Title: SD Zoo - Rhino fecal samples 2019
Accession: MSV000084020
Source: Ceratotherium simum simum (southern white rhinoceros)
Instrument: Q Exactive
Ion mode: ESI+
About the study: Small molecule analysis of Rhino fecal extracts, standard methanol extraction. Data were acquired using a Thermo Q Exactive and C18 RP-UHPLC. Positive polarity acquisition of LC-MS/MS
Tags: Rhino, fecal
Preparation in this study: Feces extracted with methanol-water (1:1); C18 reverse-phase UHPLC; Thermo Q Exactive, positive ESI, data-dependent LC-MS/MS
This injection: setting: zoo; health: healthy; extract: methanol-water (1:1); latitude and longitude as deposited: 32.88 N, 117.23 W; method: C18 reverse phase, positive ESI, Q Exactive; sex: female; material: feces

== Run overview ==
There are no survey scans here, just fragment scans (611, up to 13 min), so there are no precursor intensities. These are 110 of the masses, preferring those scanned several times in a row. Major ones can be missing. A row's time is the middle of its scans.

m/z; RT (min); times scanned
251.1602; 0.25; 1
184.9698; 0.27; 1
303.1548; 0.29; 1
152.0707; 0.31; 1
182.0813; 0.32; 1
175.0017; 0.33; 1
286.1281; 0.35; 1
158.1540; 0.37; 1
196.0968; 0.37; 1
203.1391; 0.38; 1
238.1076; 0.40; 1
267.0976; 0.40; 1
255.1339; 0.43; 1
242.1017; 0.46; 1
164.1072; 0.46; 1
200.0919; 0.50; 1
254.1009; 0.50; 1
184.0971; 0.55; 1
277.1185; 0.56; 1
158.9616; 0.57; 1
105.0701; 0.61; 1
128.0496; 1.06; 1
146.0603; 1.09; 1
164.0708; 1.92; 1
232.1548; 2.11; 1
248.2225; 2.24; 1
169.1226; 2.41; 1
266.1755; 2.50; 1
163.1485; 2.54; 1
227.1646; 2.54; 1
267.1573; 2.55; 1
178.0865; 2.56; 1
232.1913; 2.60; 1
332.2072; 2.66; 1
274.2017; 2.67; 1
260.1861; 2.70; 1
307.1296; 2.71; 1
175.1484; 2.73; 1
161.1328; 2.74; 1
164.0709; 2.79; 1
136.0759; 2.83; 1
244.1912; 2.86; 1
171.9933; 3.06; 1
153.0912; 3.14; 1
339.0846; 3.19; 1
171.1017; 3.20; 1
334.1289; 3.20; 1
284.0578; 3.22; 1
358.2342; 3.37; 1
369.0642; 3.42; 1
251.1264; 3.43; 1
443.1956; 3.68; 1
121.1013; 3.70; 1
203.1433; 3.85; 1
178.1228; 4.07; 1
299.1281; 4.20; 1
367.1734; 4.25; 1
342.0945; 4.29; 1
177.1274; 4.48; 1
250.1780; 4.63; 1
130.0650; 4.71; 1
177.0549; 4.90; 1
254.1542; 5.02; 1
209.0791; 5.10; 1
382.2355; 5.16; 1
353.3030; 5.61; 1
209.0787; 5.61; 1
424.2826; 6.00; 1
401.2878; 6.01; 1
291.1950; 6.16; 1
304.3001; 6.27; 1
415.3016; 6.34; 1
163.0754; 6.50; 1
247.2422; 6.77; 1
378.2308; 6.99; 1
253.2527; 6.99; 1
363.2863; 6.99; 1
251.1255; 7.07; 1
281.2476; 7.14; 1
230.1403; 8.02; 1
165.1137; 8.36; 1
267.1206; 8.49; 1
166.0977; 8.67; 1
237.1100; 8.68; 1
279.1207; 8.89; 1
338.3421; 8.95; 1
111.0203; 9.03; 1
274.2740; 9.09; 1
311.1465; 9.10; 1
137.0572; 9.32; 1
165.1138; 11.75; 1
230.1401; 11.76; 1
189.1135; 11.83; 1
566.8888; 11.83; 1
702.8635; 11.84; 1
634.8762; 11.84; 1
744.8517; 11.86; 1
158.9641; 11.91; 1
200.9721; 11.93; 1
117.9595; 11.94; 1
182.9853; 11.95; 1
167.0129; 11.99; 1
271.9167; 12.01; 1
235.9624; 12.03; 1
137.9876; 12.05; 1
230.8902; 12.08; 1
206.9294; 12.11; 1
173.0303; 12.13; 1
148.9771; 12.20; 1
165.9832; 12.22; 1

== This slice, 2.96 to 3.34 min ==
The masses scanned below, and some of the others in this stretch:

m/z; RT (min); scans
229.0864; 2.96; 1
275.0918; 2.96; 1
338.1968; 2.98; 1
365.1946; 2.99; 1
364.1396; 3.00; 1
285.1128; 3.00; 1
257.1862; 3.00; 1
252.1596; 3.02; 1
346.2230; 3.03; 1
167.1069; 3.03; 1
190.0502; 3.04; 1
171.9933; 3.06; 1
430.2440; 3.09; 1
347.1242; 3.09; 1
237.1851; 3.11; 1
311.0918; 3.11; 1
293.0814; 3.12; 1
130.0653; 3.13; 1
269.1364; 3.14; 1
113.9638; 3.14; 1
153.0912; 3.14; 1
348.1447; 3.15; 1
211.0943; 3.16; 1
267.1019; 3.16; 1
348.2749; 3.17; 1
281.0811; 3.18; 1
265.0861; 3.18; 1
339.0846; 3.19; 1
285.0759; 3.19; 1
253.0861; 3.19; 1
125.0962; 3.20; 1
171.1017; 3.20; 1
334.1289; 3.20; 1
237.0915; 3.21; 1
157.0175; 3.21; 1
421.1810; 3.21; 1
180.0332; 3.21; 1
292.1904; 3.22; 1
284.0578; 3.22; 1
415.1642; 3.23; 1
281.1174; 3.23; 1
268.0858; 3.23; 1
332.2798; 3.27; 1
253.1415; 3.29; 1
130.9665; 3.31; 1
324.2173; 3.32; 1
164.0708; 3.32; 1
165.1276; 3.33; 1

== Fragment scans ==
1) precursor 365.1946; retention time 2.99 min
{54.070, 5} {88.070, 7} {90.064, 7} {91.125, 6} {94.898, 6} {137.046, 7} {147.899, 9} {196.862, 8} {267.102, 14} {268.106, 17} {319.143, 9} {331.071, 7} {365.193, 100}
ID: Ion formula probably C18H30NaO6+. A better scan would help confirm this.

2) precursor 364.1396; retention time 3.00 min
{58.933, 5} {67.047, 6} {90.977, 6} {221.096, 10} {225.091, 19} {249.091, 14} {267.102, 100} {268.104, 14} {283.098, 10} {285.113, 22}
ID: C18H22NO7+; most likely C18H18O7 as [M+NH4]+. No structure assigned. A better scan would help confirm this.
Fragment ions:
- 285.113 = C17H17O4+
- 283.098 = C17H15O4+
- 267.102 = C17H15O3+
- 249.091 = C17H13O2+
- 225.091 = C15H13O2+
- 221.096 = C16H13O+
Structure candidates for C18H18O7 [M+NH4]+, most likely first:
- Inumakilactone B, C=CC1OC(=O)C=C2C3(C)C4OC4C(O)C4(C)C(=O)OC(C43)C3OC213, p=10%
- Icacenone, O=C1CC2C(CC3OC(=O)C4C3C23COC4(O)C(O)C3)c2occc21, p=3%
- O=C(O)CCCC1=C(CCCC(=O)O)C(=O)c2c(O)cccc2C1=O, p=3%
- other, p=84%

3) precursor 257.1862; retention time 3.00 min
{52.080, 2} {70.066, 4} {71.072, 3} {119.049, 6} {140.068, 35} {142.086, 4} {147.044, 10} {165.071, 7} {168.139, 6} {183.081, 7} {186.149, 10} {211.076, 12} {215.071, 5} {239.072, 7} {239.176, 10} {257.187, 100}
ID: Ion formula probably C13H25N2O3+. A better scan would help confirm this.

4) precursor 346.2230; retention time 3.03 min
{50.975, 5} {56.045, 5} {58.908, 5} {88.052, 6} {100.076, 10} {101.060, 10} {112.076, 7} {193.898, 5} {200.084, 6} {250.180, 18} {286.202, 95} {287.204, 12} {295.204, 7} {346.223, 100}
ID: C17H32NO6+; most likely C17H31NO6 as [M+H]+. No structure assigned.
Fragment ions:
- 346.223 = C17H32NO6+ (precursor)
- 286.202 = C15H28NO4+
- 250.180 = C15H24NO2+
- 112.076 = C6H10NO+
- 101.060 = C5H9O2+
- 100.076 = C5H10NO+

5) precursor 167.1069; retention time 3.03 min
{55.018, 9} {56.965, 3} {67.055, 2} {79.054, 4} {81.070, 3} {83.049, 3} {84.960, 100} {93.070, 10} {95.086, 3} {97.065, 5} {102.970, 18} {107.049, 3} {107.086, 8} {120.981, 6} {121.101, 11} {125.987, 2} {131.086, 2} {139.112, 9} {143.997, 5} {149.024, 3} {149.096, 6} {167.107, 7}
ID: The ion is C10H15O2+. Much of the strong signal is not assigned to this ion.

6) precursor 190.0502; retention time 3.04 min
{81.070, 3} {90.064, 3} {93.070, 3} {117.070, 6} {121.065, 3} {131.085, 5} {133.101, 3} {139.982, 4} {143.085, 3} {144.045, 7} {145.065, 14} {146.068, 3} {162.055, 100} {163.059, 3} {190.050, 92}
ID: Tentatively Kynurenic acid, O=C(O)c1cc(=O)c2ccccc2[nH]1 (C10H7NO3, [M+H]+). Class: Quinolines and derivatives.
Fragment ions:
- 190.050 = C10H8NO3+ (precursor)
- 162.055 = C9H8NO2+
- 144.045 = C9H6NO+
Structure candidates for C10H7NO3 [M+H]+, most likely first:
- Kynurenic acid, O=C(O)c1cc(=O)c2ccccc2[nH]1, p=52%
- 8-hydroxy-2-quinolinecarboxylic acid, O=C(O)c1ccc2cccc(O)c2n1, p=7%
- other, p=41%

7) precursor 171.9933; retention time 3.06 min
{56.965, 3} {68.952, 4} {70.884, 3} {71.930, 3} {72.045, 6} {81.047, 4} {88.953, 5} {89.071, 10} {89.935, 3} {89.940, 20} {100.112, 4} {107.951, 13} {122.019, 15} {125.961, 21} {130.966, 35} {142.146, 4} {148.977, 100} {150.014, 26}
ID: Reads as inorganic or metal-containing ion.

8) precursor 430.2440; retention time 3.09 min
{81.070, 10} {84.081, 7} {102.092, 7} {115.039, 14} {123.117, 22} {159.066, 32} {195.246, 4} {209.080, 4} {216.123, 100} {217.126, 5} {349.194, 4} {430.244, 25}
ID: [M+H]+ of C21H35NO8, probably COC(=O)CCC(=O)OCCN1C(C)(C)CC(OC(=O)CCC(=O)OC)CC1(C)C. Class: Carboxylic acids and derivatives.
Fragment ions:
- 430.244 = C21H36NO8+ (precursor)
- 216.123 = C10H18NO4+
- 159.066 = C7H11O4+
- 123.117 = C9H15+
- 115.039 = C5H7O3+
- 102.092 = C5H12NO+
- 84.081 = C5H10N+ tetrahydropyridinium (piperidine type)
- 81.070 = C6H9+
Structure candidates for C21H35NO8 [M+H]+, most likely first:
- COC(=O)CCC(=O)OCCN1C(C)(C)CC(OC(=O)CCC(=O)OC)CC1(C)C, p=77%
- other, p=23%

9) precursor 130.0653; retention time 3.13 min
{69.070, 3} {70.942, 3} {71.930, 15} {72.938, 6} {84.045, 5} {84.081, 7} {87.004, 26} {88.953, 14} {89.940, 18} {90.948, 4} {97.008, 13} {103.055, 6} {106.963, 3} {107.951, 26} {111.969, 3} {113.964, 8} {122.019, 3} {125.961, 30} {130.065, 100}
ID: Ion formula probably C9H8N+. Much of the strong signal is not assigned to this ion.

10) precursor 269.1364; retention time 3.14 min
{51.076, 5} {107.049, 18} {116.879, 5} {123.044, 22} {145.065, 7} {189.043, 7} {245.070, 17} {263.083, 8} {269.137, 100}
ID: Ion formula probably C12H22NaO5+. This ion alone may not settle the call.
Fragment ions:
- 269.137 = C12H22NaO5+ (precursor)
- 145.065 = C10H9O+
- 123.044 = C7H7O2+
- 107.049 = C7H7O+

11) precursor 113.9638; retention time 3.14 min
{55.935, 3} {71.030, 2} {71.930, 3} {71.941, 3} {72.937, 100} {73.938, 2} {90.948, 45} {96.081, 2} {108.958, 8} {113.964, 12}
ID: Probably not a sample metabolite as such: iron adduct ion, FeC2H4NO+.

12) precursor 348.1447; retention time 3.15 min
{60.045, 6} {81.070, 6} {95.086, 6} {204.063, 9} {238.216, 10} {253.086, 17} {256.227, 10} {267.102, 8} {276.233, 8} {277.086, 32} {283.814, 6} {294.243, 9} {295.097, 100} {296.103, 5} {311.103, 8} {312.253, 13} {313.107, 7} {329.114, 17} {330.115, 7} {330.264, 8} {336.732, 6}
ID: C18H22NO6+; most likely C18H18O6 as [M+NH4]+. No structure assigned.
Fragment ions:
- 313.107 = C18H17O5+
- 295.097 = C18H15O4+
- 277.086 = C18H13O3+
- 267.102 = C17H15O3+
- 253.086 = C16H13O3+
- 95.086 = C7H11+
- 81.070 = C6H9+
Structure candidates for C18H18O6 [M+NH4]+, most likely first:
- O=C(O)CCc1ccc(O)c(-c2cc(CCC(=O)O)ccc2O)c1, p=12%
- other, p=88%

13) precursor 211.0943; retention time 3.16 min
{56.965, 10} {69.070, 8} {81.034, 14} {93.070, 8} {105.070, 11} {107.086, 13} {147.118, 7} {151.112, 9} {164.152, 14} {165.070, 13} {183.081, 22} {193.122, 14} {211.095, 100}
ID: Ion formula probably C9H16NaO4+. A better scan would help confirm this.

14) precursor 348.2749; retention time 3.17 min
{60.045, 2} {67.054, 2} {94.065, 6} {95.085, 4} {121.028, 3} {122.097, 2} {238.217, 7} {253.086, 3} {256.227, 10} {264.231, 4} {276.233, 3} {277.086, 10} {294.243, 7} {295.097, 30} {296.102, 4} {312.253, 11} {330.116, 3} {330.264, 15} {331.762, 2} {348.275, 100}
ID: C18H38NO5+; most likely C18H37NO5 as [M+H]+. No structure assigned.
Fragment ions:
- 348.275 = C18H38NO5+ (precursor)
- 330.264 = C18H36NO4+
- 312.253 = C18H34NO3+
- 294.243 = C18H32NO2+
- 276.233 = C18H30NO+
- 256.227 = C15H30NO2+
- 238.217 = C15H28NO+
- 122.097 = C8H12N+
- 121.028 = C7H5O2+
- 95.085 = C7H11+
- 94.065 = C6H8N+
- 67.054 = C5H7+
- 60.045 = C2H6NO+
Structure candidates for C18H37NO5 [M+H]+, most likely first:
- OCCCCCCCCCCCCC(O)C1NC(CO)C(O)C1O, p=18%
- Broussonetine M, OCCCC(O)CCCCCCCCCC1NC(CO)C(O)C1O, p=13%
- OCCCCC(O)CCCCCCCCC1NC(CO)C(O)C1O, p=8%
- other, p=61%

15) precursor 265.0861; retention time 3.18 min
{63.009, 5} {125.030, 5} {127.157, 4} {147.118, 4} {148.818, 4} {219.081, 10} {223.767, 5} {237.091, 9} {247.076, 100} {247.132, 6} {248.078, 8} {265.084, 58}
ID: Mass differences fit H2O to 247.076, CH2O2 to 219.081. Candidate ion formulas, none certain: C17H13O3+, score 0.95. If C17H13O3+: fragment formulas: 247.076 C17H11O2+, 237.091 C16H13O2+, 219.081 C16H11O+.

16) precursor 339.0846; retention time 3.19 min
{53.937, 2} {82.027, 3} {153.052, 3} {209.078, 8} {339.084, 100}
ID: Ion formula probably C17H16NaO6+.

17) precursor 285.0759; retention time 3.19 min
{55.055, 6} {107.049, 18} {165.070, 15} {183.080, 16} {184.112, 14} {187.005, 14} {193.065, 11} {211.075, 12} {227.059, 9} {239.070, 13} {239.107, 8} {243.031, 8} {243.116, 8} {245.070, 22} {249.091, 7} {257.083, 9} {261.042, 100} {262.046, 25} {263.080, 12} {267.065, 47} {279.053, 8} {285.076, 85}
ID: The ion is C16H13O5+. A better scan would help confirm this.

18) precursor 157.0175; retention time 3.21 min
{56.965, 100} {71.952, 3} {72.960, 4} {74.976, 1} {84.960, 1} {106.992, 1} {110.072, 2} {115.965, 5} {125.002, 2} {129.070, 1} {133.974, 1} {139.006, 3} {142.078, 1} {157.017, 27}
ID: Reads as inorganic or metal-containing ion.

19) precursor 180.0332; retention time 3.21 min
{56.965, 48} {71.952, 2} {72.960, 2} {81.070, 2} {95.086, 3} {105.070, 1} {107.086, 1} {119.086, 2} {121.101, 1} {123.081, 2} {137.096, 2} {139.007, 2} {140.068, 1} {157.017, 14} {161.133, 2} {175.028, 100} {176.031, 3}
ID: Probably not a sample metabolite as such: calcium adduct ion, CaC7H10NO2+.

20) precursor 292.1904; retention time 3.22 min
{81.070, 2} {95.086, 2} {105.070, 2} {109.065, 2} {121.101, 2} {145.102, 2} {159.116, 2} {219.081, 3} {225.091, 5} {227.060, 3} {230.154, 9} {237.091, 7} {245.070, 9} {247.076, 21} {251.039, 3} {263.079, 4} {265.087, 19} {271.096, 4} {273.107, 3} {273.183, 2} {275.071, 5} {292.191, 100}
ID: Small ions: 145.102 C11H13+, 121.101 C9H13+, 109.065 C7H9O+, 105.070 C8H9+, 95.086 C7H11+, 81.070 C6H9+.

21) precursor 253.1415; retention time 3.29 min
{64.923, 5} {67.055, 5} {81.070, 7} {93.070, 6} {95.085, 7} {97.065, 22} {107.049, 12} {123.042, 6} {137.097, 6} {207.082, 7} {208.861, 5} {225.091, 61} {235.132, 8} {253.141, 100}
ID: Ion formula probably C12H22NaO4+. The call may need more than this one scan.
Fragment ions:
- 253.141 = C12H22NaO4+ (precursor)
- 235.132 = C12H20NaO3+
- 137.097 = C9H13O+
- 123.042 = C5H8NaO2+
- 107.049 = C7H7O+
- 97.065 = C6H9O+
- 95.085 = C7H11+
- 93.070 = C7H9+
- 81.070 = C6H9+
- 67.055 = C5H7+

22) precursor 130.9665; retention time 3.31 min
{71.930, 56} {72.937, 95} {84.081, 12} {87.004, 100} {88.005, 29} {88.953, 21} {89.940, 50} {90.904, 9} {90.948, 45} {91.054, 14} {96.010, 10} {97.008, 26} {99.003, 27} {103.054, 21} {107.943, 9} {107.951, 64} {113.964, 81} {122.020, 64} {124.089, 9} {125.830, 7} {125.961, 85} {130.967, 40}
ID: Probably not a sample metabolite as such: iron adduct ion, FeC2H5NO2+.

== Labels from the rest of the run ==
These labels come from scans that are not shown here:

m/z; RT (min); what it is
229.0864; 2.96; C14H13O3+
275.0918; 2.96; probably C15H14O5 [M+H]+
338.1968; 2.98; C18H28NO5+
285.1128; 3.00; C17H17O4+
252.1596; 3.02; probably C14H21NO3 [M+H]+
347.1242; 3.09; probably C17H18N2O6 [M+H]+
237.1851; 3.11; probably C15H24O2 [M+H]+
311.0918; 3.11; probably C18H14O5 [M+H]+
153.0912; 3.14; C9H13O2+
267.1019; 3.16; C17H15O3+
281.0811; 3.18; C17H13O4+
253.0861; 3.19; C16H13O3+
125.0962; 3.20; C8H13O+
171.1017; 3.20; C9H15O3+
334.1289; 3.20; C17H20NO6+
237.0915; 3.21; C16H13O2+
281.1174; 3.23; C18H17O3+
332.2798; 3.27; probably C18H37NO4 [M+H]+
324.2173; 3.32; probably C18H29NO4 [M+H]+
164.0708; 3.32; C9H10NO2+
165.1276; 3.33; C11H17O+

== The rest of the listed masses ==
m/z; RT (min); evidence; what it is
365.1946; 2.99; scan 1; tentatively C18H30NaO6+
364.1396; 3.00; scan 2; probably C18H18O7 [M+NH4]+
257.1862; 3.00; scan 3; tentatively C13H25N2O3+
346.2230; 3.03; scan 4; probably C17H31NO6 [M+H]+
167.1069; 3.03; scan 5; probably C10H15O2+ (the spectrum may be mixed)
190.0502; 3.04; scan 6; tentatively Kynurenic acid, C10H7NO3 [M+H]+
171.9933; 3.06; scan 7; probably an inorganic or metal-containing ion
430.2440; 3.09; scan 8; likely COC(=O)CCC(=O)OCCN1C(C)(C)CC(OC(=O)CCC(=O)OC)CC1(C)C, C21H35NO8 [M+H]+, usually a lab contaminant
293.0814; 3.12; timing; probably [M+H-H2O]+ of the molecule that gives 311.0918 (C18H14O5)
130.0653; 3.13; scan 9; tentatively C9H8N+ (the spectrum may be mixed)
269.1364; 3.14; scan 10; tentatively C12H22NaO5+
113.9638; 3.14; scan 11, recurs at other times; probably an iron adduct ion (perhaps background, or a peak's tail)
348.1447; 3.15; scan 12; probably C18H18O6 [M+NH4]+
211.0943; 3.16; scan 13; tentatively C9H16NaO4+
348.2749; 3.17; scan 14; probably C18H37NO5 [M+H]+
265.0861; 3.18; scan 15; no label
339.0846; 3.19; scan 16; tentatively C17H16NaO6+
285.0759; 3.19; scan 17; probably C16H13O5+
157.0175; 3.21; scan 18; probably an inorganic or metal-containing ion
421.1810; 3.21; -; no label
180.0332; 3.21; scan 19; probably a calcium adduct ion
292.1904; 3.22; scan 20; no label
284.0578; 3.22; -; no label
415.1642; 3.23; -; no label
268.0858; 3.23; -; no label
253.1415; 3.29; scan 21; tentatively C12H22NaO4+
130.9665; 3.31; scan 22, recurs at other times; probably an iron adduct ion (perhaps background, or a peak's tail)

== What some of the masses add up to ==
- At 3.11 min, 2 masses probably come from one molecule, C18H14O5: 311.0918 [M+H]+ and 293.0814 [M+H-H2O]+.